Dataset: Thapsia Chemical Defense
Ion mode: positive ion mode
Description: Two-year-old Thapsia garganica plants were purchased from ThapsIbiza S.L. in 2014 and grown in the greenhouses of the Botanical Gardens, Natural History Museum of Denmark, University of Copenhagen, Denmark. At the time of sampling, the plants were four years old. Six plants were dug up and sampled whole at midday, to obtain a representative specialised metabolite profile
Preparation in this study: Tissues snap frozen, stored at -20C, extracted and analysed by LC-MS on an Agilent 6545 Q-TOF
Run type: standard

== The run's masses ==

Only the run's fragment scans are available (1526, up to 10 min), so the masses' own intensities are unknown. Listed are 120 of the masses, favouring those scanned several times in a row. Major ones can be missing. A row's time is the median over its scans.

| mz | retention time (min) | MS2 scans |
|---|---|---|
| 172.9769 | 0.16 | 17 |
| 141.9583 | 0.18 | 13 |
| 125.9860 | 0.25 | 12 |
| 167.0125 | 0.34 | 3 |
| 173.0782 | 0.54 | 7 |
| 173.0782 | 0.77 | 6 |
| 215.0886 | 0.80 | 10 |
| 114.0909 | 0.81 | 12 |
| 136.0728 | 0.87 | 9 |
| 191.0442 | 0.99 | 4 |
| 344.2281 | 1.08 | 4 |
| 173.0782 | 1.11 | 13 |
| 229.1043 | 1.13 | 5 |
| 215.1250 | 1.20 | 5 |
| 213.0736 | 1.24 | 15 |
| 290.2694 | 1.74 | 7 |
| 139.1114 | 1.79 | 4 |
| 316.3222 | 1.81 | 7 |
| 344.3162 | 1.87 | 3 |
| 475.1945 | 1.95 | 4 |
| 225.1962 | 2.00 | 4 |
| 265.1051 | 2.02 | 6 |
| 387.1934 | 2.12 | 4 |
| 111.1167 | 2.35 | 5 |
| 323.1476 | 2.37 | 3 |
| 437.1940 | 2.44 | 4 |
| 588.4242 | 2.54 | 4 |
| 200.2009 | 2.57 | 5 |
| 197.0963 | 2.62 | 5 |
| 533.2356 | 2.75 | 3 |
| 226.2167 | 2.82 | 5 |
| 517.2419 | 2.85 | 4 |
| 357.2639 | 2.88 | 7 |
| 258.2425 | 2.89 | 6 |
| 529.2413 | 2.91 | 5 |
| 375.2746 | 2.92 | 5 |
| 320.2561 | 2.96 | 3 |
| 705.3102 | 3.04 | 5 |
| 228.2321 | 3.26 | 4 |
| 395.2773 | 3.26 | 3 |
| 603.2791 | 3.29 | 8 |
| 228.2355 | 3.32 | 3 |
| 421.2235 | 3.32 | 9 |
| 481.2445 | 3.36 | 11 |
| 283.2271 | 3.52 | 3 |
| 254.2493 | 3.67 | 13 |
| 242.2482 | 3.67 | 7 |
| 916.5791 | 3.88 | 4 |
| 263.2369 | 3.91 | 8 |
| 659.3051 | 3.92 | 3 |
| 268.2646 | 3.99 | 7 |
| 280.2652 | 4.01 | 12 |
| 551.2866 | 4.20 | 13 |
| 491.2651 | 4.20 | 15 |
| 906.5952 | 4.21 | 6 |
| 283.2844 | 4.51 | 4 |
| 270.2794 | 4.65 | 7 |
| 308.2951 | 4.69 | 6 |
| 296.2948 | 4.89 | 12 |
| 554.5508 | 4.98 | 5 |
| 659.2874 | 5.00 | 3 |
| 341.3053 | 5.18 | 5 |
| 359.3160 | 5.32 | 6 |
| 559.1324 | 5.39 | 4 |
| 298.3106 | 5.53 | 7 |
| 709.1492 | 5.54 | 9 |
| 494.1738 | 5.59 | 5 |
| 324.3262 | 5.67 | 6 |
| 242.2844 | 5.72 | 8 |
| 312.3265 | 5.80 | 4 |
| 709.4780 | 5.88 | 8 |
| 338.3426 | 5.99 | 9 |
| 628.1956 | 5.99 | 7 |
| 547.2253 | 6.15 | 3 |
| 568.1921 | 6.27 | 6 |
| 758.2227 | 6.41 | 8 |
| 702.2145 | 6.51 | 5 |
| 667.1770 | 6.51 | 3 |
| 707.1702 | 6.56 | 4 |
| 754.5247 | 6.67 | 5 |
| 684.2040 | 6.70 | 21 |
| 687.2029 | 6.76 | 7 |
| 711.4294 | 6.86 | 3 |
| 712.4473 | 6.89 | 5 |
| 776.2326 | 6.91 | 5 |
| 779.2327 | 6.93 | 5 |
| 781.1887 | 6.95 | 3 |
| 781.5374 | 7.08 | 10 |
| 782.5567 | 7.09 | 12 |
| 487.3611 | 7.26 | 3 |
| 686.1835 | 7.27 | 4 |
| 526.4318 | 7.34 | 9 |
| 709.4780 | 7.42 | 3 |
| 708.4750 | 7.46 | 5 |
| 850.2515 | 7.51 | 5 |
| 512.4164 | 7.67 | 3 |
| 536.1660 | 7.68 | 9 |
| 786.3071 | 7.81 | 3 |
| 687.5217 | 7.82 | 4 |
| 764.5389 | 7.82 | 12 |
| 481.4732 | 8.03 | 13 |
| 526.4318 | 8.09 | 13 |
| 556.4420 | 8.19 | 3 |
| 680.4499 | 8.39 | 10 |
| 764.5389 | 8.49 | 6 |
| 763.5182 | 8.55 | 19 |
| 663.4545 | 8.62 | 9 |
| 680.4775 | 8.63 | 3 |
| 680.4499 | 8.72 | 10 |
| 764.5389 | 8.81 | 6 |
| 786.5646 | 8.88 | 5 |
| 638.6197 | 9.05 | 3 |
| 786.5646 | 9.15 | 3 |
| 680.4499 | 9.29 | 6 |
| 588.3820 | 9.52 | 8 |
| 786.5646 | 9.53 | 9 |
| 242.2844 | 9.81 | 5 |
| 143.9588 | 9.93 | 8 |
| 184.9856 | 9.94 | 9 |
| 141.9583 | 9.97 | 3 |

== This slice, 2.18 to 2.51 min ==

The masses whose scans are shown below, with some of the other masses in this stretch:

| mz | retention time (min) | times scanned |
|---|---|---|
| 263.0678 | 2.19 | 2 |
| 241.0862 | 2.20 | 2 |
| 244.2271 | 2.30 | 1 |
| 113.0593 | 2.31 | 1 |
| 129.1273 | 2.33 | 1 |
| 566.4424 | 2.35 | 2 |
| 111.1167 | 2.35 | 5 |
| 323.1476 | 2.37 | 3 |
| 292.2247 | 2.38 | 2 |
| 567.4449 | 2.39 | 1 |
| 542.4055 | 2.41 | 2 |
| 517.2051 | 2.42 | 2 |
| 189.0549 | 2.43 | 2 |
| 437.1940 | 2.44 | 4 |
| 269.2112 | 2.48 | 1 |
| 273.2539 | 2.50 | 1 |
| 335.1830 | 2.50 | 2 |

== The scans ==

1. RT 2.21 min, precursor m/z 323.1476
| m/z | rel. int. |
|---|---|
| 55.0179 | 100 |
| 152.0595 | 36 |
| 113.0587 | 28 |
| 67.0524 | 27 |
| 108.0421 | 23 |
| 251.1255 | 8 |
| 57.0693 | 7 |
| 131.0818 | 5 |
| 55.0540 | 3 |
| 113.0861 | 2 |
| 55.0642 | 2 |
Ion formula probably C15H24NaO6+. This scan alone may not settle the call.
Chance of each structure for C15H24O6 [M+Na]+: 0.19 2-[2-(2-prop-2-enoyloxypropoxy)propoxy]propyl prop-2-enoate, C=CC(=O)OCC(C)OCC(C)OCC(C)OC(=O)C=C; 0.03 C=CC(=O)OC(C)COCC(C)OCC(C)OC(=O)C=C; 0.03 C=CC(=O)OCCOCC(C)(C)COCCOC(=O)C=C; 0.75 not listed
Peak formulas, by exact mass: 55.0179: C3H3O+; 57.0693: C4H9+; 113.0587: C6H9O2+

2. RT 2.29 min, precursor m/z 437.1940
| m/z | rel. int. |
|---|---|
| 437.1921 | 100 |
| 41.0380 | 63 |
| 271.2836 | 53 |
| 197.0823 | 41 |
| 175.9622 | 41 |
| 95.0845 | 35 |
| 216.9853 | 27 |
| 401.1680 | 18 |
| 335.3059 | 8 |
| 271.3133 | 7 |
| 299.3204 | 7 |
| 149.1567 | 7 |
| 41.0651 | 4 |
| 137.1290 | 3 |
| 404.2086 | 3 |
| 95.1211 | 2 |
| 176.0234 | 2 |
Ion formula probably C24H30NaO6+. This scan alone may not settle the call.

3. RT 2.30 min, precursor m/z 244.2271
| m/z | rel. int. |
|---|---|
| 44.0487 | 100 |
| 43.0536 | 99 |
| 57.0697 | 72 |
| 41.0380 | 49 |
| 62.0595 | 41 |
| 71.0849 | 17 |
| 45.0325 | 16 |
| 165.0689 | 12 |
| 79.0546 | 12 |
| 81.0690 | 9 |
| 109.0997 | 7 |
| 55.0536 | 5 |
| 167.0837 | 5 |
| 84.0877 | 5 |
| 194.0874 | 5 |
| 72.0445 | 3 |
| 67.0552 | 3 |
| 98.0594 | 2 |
NAE 12:0, C14H29NO2, [M+H]+; N-acylethanolamine by its class-specific fragments. Branching and the place of the chain on the backbone are not determined.
Peak formulas, by exact mass: 41.0380: C3H5+; 43.0536: C3H7+; 44.0487: C2H6N+; 45.0325: C2H5O+ loss of C12H25NO; 55.0536: C4H7+ loss of C10H23NO2; 57.0697: C4H9+ loss of C10H21NO2; 62.0595: C2H8NO+ loss of C12H22O; 71.0849: C5H11+ loss of C9H19NO2; 79.0546: C6H7+; 81.0690: C6H9+

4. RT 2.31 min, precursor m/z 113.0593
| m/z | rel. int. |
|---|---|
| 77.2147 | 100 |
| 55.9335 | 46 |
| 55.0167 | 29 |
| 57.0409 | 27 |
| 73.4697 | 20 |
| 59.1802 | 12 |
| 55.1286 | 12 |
Ion formula probably C6H9O2+. Some main peaks are unassigned, so the spectrum may be mixed.

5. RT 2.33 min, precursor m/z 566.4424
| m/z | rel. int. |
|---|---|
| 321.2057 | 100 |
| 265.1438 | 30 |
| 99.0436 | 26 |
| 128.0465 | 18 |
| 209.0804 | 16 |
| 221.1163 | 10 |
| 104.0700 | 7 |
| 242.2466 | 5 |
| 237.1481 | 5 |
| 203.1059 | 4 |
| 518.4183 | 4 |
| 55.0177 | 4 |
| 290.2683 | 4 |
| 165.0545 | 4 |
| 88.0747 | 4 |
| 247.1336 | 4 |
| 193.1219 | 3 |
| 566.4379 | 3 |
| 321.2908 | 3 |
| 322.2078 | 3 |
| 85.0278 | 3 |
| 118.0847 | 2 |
Ranked ion formulas (unconfirmed): C33H60NO6+ 0.77. Assuming C33H60NO6+: fragment formulas: 518.4183 C32H56NO4+, 321.2057 C19H29O4+, 290.2683 C16H36NO3+, 265.1438 C15H21O4+, 242.2466 C15H32NO+, 237.1481 C14H21O3+, 221.1163 C13H17O3+, 209.0804 C11H13O4+, 203.1059 C13H15O2+, 99.0436 C5H7O2+, 55.0177 C3H3O+.

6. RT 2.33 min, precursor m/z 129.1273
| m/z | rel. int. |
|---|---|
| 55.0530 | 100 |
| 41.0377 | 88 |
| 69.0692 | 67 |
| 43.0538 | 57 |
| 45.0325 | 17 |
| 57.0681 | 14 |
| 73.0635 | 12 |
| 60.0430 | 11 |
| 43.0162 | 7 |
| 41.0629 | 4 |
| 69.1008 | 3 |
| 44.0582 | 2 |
Likely formula C8H16O ([M+H]+, ion C8H17O+).
Chance of each structure for C8H16O [M+H]+: 0.13 Octanal, CCCCCCCC=O; 0.06 2-Ethylhexanal, CCCCC(C=O)CC; 0.81 not listed
Peak formulas, by exact mass: 41.0377: C3H5+ loss of C5H12O; 43.0538: C3H7+ loss of C5H10O; 45.0325: C2H5O+ loss of C6H12; 55.0530: C4H7+ loss of C4H10O; 69.0692: C5H9+ loss of C3H8O; 73.0635: C4H9O+ loss of C4H8

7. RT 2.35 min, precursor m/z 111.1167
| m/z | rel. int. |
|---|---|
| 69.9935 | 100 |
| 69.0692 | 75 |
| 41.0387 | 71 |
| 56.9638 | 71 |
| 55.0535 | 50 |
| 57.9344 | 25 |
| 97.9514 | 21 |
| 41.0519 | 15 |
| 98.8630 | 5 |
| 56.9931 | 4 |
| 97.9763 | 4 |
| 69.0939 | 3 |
Composition C8H15+; not identified further. Some main peaks are unassigned, so the spectrum may be mixed.

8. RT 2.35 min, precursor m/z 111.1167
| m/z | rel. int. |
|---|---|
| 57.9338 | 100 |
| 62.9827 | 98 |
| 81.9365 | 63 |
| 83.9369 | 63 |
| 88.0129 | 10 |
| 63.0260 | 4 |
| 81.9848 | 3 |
Ion formula probably C8H15+. Some main peaks are unassigned, so the spectrum may be mixed.

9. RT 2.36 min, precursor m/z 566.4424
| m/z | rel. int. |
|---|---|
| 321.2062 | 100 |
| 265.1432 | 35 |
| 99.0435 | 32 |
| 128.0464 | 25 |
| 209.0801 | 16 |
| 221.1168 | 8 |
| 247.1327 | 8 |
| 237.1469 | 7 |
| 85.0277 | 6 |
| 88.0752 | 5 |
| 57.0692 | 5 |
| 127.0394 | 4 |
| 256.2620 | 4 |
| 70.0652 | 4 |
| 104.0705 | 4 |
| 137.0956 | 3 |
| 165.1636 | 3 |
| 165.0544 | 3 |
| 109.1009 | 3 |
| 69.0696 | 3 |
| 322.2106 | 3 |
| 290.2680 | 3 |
Ion formula probably C33H60NO6+. This scan alone may not settle the call.
Peak formulas, by exact mass: 57.0692: C4H9+; 85.0277: C4H5O2+; 88.0752: C4H10NO+; 99.0435: C5H7O2+; 127.0394: C6H7O3+; 209.0801: C11H13O4+; 221.1168: C13H17O3+; 237.1469: C14H21O3+; 247.1327: C15H19O3+; 256.2620: C16H34NO+; 265.1432: C15H21O4+; 321.2062: C19H29O4+

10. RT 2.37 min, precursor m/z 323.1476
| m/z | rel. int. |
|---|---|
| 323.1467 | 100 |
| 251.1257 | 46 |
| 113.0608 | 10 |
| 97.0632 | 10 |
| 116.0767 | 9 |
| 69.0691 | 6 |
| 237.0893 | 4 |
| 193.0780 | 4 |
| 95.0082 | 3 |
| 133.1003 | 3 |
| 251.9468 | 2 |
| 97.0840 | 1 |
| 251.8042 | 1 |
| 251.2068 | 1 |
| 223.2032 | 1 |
Ion formula probably C15H24NaO6+. This scan alone may not settle the call.
Chance of each structure for C15H24O6 [M+Na]+: 0.22 2-[2-(2-prop-2-enoyloxypropoxy)propoxy]propyl prop-2-enoate, C=CC(=O)OCC(C)OCC(C)OCC(C)OC(=O)C=C; 0.04 C=CC(=O)OC(C)COCC(C)OCC(C)OC(=O)C=C; 0.03 C=CC(=O)OCCOCC(C)(C)COCCOC(=O)C=C; 0.71 not listed
Peak formulas, by exact mass: 69.0691: C5H9+; 97.0632: C4H10NaO+; 133.1003: C10H13+ loss of C5H11NaO6; 323.1467: C15H24NaO6+ (precursor)

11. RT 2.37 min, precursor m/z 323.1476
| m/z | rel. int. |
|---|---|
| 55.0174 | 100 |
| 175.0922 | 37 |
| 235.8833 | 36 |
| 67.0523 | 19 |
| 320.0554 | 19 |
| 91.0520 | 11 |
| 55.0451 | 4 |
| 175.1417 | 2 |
Ion formula probably C15H24NaO6+. This scan alone may not settle the call.
Chance of each structure for C15H24O6 [M+Na]+: 0.22 2-[2-(2-prop-2-enoyloxypropoxy)propoxy]propyl prop-2-enoate, C=CC(=O)OCC(C)OCC(C)OCC(C)OC(=O)C=C; 0.04 C=CC(=O)OC(C)COCC(C)OCC(C)OC(=O)C=C; 0.03 C=CC(=O)OCCOCC(C)(C)COCCOC(=O)C=C; 0.71 not listed
Peak formulas, by exact mass: 55.0174: C3H3O+

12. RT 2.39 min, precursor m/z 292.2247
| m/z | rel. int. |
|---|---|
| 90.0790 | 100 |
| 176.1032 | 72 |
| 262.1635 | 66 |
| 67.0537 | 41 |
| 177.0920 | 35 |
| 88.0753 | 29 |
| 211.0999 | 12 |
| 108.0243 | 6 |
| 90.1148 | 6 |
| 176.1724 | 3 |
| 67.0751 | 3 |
Fragments with one fitting formula: 88.0753 C4H10NO+, 67.0537 C5H7+.

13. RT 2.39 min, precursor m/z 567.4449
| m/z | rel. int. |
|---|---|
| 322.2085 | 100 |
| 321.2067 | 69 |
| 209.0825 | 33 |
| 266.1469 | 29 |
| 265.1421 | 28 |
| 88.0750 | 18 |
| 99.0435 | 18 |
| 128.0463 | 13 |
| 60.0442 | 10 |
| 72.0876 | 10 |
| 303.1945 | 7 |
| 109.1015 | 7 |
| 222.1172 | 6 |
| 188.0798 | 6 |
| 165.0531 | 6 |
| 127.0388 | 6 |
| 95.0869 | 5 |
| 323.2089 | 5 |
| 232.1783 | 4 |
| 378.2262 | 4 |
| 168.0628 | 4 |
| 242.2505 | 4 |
Fragments with one fitting formula: 109.1015 C8H13+, 88.0750 C4H10NO+, 60.0442 C2H6NO+.

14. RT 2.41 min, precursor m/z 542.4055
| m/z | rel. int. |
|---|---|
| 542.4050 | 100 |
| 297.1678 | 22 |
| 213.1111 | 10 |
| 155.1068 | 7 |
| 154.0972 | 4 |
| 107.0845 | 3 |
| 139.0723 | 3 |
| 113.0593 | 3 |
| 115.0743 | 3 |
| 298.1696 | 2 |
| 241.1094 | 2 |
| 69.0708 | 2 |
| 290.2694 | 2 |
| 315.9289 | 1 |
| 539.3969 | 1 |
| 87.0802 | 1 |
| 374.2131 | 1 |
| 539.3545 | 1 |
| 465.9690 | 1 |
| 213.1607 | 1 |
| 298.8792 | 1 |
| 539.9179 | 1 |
Fragments with one fitting formula: 155.1068 C9H15O2+, 69.0708 C5H9+. Ranked ion formulas (unconfirmed): C30H56NO7+ 0.50.

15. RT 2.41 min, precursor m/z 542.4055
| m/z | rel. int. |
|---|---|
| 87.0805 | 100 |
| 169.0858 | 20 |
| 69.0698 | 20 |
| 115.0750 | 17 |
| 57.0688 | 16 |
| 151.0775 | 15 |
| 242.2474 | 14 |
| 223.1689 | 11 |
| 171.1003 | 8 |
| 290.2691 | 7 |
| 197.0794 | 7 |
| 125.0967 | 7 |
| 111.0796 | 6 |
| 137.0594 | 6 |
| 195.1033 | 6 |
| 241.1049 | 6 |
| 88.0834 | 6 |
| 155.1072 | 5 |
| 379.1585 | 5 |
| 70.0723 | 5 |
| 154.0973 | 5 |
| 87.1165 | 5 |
Ranked ion formulas (unconfirmed): C30H56NO7+ 0.62. Assuming C30H56NO7+: assigned ions: 290.2691 C16H36NO3+, 242.2474 C15H32NO+, 241.1049 C12H17O5+, 223.1689 C14H23O2+, 197.0794 C10H13O4+, 171.1003 C9H15O3+, 169.0858 C9H13O3+, 155.1072 C9H15O2+, 137.0594 C8H9O2+, 125.0967 C8H13O+, 115.0750 C6H11O2+, 111.0796 C7H11O+, 87.1165 C6H15+, 87.0805 C5H11O+, 69.0698 C5H9+, 57.0688 C4H9+.

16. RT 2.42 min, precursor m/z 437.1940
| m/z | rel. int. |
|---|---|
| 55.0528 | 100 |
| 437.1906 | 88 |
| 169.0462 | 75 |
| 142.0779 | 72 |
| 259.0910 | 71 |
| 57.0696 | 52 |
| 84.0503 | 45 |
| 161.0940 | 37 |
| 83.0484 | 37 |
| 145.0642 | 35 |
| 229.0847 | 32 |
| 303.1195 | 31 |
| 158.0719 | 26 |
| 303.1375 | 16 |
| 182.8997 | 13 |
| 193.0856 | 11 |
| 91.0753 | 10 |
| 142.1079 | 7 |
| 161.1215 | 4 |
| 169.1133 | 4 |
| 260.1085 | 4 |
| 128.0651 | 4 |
Ion formula probably C24H30NaO6+. This scan alone may not settle the call.
Peak formulas, by exact mass: 57.0696: C4H9+; 83.0484: C5H7O+; 91.0753: C4H11O2+; 142.0779: C11H10+•; 145.0642: C10H9O+; 158.0719: C11H10O+•; 161.0940: C9H14NaO+; 169.0462: C6H10NaO4+; 193.0856: C11H13O3+; 229.0847: C14H13O3+; 303.1195: C15H20NaO5+ loss of C9H10O; 303.1375: C21H19O2+; 437.1906: C24H30NaO6+ (precursor)

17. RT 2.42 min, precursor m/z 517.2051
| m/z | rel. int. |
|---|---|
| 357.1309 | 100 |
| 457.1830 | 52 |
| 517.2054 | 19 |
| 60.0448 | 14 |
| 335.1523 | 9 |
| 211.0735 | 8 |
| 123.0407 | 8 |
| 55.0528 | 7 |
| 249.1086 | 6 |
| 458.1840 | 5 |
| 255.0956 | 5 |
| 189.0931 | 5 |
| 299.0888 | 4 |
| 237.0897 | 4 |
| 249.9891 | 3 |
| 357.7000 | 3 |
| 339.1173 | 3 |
Neutral losses: C2H4O2 to 457.1830. Fragments with one fitting formula: 60.0448 C2H6NO+.

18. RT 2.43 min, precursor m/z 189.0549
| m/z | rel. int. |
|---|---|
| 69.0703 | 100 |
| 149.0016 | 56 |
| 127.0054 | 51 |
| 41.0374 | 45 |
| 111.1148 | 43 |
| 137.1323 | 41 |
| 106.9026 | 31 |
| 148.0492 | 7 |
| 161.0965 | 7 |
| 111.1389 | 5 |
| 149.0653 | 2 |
Fragments with one fitting formula: 41.0374 C3H5+.

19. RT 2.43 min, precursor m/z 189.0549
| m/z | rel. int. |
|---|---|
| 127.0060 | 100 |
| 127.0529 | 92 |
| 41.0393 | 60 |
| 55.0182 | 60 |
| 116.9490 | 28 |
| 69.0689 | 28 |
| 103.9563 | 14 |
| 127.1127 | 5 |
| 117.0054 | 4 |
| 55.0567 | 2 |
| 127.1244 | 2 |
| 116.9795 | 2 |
Ion formula probably C11H9O3+.
Chance of each structure for C11H8O3 [M+H]+: 0.13 6-Hydroxy-2-naphthoic acid, O=C(O)c1ccc2cc(O)ccc2c1; 0.87 not listed
Peak formulas, by exact mass: 41.0393: C3H5+ loss of C8H4O3; 55.0182: C3H3O+ loss of C8H6O2; 127.0529: C10H7+ loss of CH2O3

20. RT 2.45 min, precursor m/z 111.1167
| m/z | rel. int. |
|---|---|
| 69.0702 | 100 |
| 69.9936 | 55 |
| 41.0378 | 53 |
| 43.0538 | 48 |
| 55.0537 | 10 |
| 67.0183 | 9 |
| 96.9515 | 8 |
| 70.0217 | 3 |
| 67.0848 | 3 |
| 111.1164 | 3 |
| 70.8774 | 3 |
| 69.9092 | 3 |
Composition C8H15+; not identified further.
Peak formulas, by exact mass: 41.0378: C3H5+ loss of C5H10; 43.0538: C3H7+ loss of C5H8; 55.0537: C4H7+ loss of C4H8; 69.0702: C5H9+ loss of C3H6; 111.1164: C8H15+ (precursor)

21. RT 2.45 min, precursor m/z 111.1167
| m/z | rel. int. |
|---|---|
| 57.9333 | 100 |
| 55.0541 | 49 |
Composition C8H15+; not identified further. This scan alone may not settle the call. Some main peaks are unassigned, so the spectrum may be mixed.

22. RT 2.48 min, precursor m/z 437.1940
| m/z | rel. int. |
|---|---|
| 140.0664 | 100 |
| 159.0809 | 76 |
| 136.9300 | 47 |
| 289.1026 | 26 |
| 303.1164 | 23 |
Ion formula probably C24H30NaO6+. This scan alone may not settle the call.

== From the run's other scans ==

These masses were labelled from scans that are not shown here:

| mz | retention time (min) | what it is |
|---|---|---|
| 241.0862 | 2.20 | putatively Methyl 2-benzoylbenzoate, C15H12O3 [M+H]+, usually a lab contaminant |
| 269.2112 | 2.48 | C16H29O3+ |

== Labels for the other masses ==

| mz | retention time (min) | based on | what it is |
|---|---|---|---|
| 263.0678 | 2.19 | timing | probably [M+Na]+ of the molecule that gives 241.0862 (putatively Methyl 2-benzoylbenzoate), usually a lab contaminant |
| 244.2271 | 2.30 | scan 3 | NAE 12:0, C14H29NO2 [M+H]+ |
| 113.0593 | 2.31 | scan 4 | tentatively C6H9O2+ (the spectrum may be mixed) |
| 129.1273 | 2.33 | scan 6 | probably C8H16O [M+H]+ |
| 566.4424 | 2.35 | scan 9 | tentatively C33H60NO6+ |
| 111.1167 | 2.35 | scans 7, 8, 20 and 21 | probably C8H15+ (the spectrum may be mixed) |
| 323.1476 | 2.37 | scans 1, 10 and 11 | tentatively C15H24NaO6+ |
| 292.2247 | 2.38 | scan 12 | unknown |
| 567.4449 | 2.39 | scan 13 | unknown |
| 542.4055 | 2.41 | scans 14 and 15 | unknown |
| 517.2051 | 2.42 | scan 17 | unknown |
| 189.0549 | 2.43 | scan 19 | tentatively C11H9O3+ |
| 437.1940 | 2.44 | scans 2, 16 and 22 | tentatively C24H30NaO6+ |
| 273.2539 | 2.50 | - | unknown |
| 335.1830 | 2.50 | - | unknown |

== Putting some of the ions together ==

- At 2.20 min, 2 masses probably come from one molecule, putatively Methyl 2-benzoylbenzoate (C15H12O3), usually a lab contaminant: 241.0862 [M+H]+ and 263.0678 [M+Na]+.